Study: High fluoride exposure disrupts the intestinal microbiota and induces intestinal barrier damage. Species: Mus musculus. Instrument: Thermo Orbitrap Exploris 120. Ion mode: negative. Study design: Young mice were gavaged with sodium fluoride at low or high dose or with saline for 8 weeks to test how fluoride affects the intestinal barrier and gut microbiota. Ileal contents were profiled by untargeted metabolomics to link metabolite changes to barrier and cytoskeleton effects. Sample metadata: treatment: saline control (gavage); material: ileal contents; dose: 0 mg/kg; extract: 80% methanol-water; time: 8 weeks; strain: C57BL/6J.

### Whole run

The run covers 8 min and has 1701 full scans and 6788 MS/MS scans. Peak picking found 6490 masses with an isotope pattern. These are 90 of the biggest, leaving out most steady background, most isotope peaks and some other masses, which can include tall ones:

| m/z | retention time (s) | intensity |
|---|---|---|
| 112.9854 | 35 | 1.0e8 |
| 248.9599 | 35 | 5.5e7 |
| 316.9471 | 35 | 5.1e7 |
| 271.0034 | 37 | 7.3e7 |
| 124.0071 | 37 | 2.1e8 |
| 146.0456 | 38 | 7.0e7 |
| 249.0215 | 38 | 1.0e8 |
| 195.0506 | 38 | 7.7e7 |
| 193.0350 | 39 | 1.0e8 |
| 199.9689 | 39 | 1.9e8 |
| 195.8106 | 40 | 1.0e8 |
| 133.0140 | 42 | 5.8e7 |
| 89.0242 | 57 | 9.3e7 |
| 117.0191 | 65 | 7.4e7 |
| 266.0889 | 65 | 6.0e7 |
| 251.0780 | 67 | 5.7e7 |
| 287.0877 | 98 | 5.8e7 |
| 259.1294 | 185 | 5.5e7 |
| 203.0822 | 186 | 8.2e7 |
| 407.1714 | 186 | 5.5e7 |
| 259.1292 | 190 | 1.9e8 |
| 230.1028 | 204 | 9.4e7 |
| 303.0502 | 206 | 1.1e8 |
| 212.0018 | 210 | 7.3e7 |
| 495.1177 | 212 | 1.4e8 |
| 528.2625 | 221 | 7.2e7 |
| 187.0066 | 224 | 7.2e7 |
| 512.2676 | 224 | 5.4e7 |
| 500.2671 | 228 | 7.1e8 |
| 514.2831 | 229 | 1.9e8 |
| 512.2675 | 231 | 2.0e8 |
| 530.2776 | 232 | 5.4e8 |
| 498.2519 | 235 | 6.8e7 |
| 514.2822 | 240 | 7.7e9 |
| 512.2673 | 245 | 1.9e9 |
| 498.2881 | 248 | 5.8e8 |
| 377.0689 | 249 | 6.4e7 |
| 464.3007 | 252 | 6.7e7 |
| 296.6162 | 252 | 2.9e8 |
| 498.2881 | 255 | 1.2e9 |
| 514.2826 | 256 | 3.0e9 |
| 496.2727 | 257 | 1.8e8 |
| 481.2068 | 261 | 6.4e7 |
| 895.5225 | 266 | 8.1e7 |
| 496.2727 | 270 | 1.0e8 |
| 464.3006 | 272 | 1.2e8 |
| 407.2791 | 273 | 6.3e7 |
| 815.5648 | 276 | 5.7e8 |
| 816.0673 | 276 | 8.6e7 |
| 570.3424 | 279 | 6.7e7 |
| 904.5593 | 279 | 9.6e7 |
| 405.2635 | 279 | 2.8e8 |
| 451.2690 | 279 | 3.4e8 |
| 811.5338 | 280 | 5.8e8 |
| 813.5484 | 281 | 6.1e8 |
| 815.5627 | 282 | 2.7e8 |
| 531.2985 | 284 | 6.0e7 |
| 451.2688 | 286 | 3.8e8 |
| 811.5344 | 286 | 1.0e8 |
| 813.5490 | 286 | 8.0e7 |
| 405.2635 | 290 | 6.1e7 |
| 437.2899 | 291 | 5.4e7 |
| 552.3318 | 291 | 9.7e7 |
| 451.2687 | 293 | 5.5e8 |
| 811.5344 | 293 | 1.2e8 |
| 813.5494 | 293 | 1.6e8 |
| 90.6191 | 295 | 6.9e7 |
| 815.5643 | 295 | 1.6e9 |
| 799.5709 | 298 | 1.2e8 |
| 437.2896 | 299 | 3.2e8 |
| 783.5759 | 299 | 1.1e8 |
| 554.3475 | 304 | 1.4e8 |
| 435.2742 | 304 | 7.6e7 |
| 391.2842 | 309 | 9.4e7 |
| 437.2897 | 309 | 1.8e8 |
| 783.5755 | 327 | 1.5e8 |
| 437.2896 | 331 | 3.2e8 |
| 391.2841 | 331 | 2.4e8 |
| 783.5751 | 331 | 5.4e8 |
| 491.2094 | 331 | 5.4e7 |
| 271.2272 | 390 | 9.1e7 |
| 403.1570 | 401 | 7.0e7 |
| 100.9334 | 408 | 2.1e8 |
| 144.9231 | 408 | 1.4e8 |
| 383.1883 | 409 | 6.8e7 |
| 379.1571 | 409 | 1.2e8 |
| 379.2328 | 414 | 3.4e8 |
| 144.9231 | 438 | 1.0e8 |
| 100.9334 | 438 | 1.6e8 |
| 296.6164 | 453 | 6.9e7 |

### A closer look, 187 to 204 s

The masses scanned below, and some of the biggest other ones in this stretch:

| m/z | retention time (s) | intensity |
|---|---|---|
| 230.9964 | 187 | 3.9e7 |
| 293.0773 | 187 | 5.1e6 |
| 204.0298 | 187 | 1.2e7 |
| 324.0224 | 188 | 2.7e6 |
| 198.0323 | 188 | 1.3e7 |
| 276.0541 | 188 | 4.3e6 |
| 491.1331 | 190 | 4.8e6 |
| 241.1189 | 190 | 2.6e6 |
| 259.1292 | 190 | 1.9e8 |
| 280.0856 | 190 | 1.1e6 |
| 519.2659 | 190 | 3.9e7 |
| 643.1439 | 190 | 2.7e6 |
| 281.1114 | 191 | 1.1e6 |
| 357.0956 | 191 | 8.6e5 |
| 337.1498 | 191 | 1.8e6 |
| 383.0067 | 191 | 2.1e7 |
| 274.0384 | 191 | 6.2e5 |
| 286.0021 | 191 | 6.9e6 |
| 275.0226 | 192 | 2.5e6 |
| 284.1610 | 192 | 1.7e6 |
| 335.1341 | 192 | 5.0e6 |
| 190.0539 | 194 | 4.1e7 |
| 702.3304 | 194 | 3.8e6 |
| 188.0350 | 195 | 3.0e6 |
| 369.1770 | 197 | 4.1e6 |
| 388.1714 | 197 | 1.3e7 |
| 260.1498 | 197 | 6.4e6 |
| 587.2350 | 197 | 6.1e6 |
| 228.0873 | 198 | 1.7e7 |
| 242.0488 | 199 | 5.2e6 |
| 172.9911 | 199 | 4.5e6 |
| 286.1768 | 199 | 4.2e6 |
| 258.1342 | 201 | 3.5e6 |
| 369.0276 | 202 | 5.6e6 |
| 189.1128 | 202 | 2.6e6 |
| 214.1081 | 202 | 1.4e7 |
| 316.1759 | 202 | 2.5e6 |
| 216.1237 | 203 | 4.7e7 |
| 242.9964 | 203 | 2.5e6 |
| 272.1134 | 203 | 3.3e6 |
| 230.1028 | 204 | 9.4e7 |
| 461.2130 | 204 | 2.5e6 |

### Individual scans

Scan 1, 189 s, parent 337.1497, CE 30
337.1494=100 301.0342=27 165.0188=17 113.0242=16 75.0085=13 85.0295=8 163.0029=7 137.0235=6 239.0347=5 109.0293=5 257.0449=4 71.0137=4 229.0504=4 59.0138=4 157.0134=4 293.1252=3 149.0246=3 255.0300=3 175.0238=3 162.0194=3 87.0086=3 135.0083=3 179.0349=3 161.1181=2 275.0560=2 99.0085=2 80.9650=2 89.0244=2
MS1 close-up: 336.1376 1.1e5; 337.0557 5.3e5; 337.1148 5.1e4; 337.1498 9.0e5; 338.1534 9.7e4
Likely formula C14H26O9 ([M-H]-, ion C14H25O9-).
Peak assignments: 59.0138: C2H3O2-; 71.0137: C3H3O2-; 75.0085: C2H3O3-; 85.0295: C4H5O2-; 87.0086: C3H3O3-; 89.0244: C3H5O3-; 99.0085: C4H3O3-; 109.0293: C6H5O2-; 113.0242: C5H5O3-; 137.0235: C7H5O3-; 149.0246: C8H5O3-; 157.0134: C6H5O5-; 161.1181: C8H17O3-; 165.0188: C8H5O4-; 175.0238: C6H7O6-; 179.0349: C9H7O4-; 337.1494: precursor

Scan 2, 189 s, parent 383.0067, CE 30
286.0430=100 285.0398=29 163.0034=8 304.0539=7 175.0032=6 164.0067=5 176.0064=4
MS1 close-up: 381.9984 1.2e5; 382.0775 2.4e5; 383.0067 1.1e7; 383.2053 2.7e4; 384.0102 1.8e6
Ion formula C15H11O10S-; adduct and structure open. A better scan would help confirm this. Much of the strong signal is not assigned to this ion.

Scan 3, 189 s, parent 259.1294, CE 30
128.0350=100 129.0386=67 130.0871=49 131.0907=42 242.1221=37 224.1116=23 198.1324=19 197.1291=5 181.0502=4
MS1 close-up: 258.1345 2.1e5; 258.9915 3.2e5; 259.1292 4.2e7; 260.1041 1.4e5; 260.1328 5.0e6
Likely formula C11H20N2O5 ([M-H]-, ion C11H19N2O5-). Much of the strong signal is not assigned to this ion.

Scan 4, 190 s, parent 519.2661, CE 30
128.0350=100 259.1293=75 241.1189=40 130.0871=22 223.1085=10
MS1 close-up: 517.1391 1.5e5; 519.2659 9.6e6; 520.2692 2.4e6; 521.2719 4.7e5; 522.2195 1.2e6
Comes out with scan 3, and together they fit one molecule, C11H20N2O5, as [M-H]- there and [2M-H]- here. The ion is then C22H39N4O10-.
Peak assignments: 128.0350: C5H6NO3-; 130.0871: C6H12NO2-; 223.1085: C11H15N2O3-; 241.1189: C11H17N2O4-; 259.1293: C11H19N2O5-

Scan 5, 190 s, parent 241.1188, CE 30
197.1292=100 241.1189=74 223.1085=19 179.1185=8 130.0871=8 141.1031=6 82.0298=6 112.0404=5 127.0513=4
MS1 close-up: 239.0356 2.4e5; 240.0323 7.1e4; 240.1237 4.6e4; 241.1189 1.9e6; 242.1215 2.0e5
Comes out with scan 3, and together they fit one molecule, C11H20N2O5, as [M-H]- there and [M-H-H2O]- here. That would make the ion C11H17N2O4-.
Peak assignments: 82.0298: C4H4NO-; 112.0404: C5H6NO2-; 127.0513: C5H7N2O2-; 130.0871: C6H12NO2-; 141.1031: C7H13N2O-; 179.1185: C10H15N2O- loss of CH2O3; 197.1292: C10H17N2O2- loss of CO2; 223.1085: C11H15N2O3- loss of H2O; 241.1189: precursor

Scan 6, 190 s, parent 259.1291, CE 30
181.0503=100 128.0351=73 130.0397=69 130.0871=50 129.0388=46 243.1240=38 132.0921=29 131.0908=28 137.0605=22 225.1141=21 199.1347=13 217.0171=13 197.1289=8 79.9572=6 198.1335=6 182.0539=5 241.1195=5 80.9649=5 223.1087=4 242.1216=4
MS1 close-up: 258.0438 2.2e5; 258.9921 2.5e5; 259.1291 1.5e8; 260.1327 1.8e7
Likely formula C11H20N2O5 ([M-H]-, ion C11H19N2O5-).

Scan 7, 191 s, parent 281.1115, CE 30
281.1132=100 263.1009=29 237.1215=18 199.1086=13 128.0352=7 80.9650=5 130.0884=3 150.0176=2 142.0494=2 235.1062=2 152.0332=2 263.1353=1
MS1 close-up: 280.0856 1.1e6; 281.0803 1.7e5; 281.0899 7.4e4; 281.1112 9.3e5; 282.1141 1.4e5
Comes out with scan 3, and the two masses fit one molecule, C11H20N2O5, as [M-H]- there and [M+Na-2H]- here. Without that clue: Neutral losses: H2O to 263.1009, CO2 to 237.1215.

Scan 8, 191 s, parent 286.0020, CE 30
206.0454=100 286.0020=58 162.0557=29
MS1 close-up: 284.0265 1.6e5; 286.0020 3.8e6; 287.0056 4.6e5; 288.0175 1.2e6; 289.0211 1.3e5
Likely formula C10H9NO7S ([M-H]-, ion C10H8NO7S-).
Peak assignments: 162.0557: C9H8NO2-; 206.0454: C10H8NO4- loss of SO3; 286.0020: precursor

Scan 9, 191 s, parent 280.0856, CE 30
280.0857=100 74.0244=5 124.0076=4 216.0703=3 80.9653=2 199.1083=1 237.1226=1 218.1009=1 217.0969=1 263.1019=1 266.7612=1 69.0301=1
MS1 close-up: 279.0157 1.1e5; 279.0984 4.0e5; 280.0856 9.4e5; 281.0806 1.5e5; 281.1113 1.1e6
Ion formula C10H18NO6S-; adduct and structure open. Likely class: Carboxylic acids and derivatives. Another ion of the same compound would help confirm this.
Peak assignments: 74.0244: C2H4NO2-; 80.9653: HO3S-; 124.0076: C2H6NO3S-; 216.0703: C9H14NO3S- loss of CH2O2 + H2O; 280.0857: precursor

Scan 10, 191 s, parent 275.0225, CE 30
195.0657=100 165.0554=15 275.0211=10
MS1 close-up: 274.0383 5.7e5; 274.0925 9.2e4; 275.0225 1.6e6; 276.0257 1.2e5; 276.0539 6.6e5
Likely formula C10H12O7S ([M-H]-, ion C10H11O7S-).
Peak assignments: 165.0554: C9H9O3-; 195.0657: C10H11O4- loss of SO3; 275.0211: precursor
Structure candidates for C10H12O7S [M-H]-, most likely first: COc1cc(C(=O)CCO)ccc1OS(=O)(=O)O (in silico): 0.17; something else: 0.83

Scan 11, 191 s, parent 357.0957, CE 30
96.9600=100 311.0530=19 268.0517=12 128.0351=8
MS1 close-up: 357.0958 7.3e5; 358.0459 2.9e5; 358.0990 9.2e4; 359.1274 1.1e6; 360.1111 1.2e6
Neutral losses: C2H6O to 311.0530.

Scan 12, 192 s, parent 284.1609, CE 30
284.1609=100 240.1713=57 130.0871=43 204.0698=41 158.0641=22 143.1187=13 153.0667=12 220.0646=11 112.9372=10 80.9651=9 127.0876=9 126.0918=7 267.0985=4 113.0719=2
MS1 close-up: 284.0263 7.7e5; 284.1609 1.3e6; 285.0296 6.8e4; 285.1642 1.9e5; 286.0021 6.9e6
Likely formula C13H23N3O4 ([M-H]-, ion C13H22N3O4-).
Peak assignments: 113.0719: C5H9N2O-; 126.0918: C7H12NO-; 127.0876: C6H11N2O-; 130.0871: C6H12NO2-; 143.1187: C7H15N2O-; 153.0667: C7H9N2O2-; 240.1713: C12H22N3O2- loss of CO2; 284.1609: precursor
Structure candidates for C13H23N3O4 [M-H]-, most likely first: Pro-Gly-Ile, CCC(C)C(NC(=O)CNC(=O)C1CCCN1)C(=O)O: 0.18; something else: 0.82

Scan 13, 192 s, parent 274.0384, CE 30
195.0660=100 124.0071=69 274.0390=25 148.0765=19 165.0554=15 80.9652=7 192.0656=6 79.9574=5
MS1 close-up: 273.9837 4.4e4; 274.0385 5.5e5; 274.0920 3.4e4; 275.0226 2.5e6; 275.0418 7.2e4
Ion formula probably C10H12NO6S-.
Peak assignments: 80.9652: HO3S-; 124.0071: C2H6NO3S-; 148.0765: C9H10NO-; 165.0554: C9H9O3-; 192.0656: C10H10NO3- loss of H2O3S; 195.0660: C10H11O4- loss of HNO2S; 274.0390: precursor

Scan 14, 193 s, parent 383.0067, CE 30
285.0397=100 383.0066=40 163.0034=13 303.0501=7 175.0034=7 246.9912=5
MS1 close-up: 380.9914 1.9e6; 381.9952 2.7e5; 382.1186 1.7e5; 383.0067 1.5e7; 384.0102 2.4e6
Ion formula C15H11O10S-; adduct and structure open.
Peak assignments: 246.9912: C8H7O7S-; 285.0397: C15H9O6- loss of H2O4S; 303.0501: C15H11O7- loss of SO3; 383.0066: precursor

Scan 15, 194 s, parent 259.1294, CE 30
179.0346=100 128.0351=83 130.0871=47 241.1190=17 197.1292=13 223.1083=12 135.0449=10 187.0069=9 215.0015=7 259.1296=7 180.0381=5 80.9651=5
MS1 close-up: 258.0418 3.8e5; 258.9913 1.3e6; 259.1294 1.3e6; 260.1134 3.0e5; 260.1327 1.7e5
Ion formula C11H19N2O5-; adduct and structure open. Likely class: Carboxylic acids and derivatives. The spectrum may be mixed.
Peak assignments: 128.0351: C5H6NO3-; 130.0871: C6H12NO2-; 135.0449: C8H7O2-; 197.1292: C10H17N2O2- loss of CH2O3; 223.1083: C11H15N2O3- loss of 2 H2O; 241.1190: C11H17N2O4- loss of H2O; 259.1296: precursor

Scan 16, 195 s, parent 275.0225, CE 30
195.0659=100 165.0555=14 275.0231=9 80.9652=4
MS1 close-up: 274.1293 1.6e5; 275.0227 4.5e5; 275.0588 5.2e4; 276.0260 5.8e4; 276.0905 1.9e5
Likely formula C10H12O7S ([M-H]-, ion C10H11O7S-).
Peak assignments: 80.9652: HO3S-; 165.0555: C9H9O3-; 195.0659: C10H11O4- loss of SO3; 275.0231: precursor
Structure candidates for C10H12O7S [M-H]-, most likely first: COc1cc(C(=O)CCO)ccc1OS(=O)(=O)O (in silico): 0.17; something else: 0.83

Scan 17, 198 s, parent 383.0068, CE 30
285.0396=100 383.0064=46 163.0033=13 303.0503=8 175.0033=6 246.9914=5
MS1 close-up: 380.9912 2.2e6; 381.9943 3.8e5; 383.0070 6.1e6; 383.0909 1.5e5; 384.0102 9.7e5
Likely formula C15H12O10S ([M-H]-, ion C15H11O10S-).
Peak assignments: 246.9914: C8H7O7S-; 285.0396: C15H9O6- loss of H2O4S; 303.0503: C15H11O7- loss of SO3; 383.0064: precursor

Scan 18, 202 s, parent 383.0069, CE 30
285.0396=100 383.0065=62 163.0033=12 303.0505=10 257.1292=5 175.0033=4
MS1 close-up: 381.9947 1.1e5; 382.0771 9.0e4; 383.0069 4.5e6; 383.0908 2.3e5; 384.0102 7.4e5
Likely formula C15H12O10S ([M-H]-, ion C15H11O10S-).
Peak assignments: 285.0396: C15H9O6- loss of H2O4S; 303.0505: C15H11O7- loss of SO3; 383.0065: precursor

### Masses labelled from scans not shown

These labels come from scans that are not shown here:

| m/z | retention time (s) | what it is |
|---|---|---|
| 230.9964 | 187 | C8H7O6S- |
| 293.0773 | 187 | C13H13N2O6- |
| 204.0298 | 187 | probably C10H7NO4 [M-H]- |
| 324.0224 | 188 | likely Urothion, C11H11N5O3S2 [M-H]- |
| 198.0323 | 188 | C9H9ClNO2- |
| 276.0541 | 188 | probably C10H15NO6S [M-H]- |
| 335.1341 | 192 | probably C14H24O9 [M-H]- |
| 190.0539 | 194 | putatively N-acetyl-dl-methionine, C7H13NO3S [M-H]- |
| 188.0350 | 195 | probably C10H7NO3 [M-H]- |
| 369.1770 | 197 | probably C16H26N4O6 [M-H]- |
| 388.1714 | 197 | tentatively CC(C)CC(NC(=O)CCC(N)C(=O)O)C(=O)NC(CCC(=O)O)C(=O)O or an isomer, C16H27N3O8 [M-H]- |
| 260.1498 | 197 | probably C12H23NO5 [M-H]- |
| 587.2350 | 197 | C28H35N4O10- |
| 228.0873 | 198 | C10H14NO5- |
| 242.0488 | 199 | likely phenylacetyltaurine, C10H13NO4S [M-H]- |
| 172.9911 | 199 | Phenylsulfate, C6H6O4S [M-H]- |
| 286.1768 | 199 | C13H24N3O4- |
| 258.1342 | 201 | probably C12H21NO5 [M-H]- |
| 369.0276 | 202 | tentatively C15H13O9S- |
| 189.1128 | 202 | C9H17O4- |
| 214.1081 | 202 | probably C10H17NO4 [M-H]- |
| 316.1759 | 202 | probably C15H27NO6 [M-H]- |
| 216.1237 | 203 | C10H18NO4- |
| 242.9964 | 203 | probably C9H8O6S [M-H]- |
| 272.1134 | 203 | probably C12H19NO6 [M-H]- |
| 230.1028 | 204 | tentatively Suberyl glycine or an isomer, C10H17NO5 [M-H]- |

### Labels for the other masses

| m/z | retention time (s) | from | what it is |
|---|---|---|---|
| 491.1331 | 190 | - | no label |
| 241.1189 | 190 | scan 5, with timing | probably [M-H-H2O]- of the molecule that gives 259.1292 (C11H20N2O5) |
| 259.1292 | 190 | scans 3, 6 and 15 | probably C11H20N2O5 [M-H]- (the spectrum may be mixed) |
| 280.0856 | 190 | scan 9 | probably C10H18NO6S- |
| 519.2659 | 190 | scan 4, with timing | probably [2M-H]- of the molecule that gives 259.1292 (C11H20N2O5) |
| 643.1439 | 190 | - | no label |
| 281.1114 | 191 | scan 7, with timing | probably [M+Na-2H]- of the molecule that gives 259.1292 (C11H20N2O5) |
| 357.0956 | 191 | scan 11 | no label |
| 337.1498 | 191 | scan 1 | probably C14H26O9 [M-H]- |
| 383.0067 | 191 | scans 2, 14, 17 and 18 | probably C15H12O10S [M-H]- |
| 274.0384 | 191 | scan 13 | tentatively C10H12NO6S- |
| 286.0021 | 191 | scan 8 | probably C10H9NO7S [M-H]- |
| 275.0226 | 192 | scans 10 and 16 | probably C10H12O7S [M-H]- |
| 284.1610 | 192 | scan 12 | probably C13H23N3O4 [M-H]- |
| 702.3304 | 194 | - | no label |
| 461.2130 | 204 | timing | probably [2M-H]- of the molecule that gives 230.1028 (tentatively Suberyl glycine or an isomer) |

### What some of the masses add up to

- At 190 s, 4 masses probably come from one molecule, C11H20N2O5: 259.1292 [M-H]-, 281.1114 [M+Na-2H]-, 241.1189 [M-H-H2O]- and 519.2659 [2M-H]-.
- At 204 s, 2 masses probably come from one molecule, tentatively Suberyl glycine or an isomer (C10H17NO5): 230.1028 [M-H]- and 461.2130 [2M-H]-.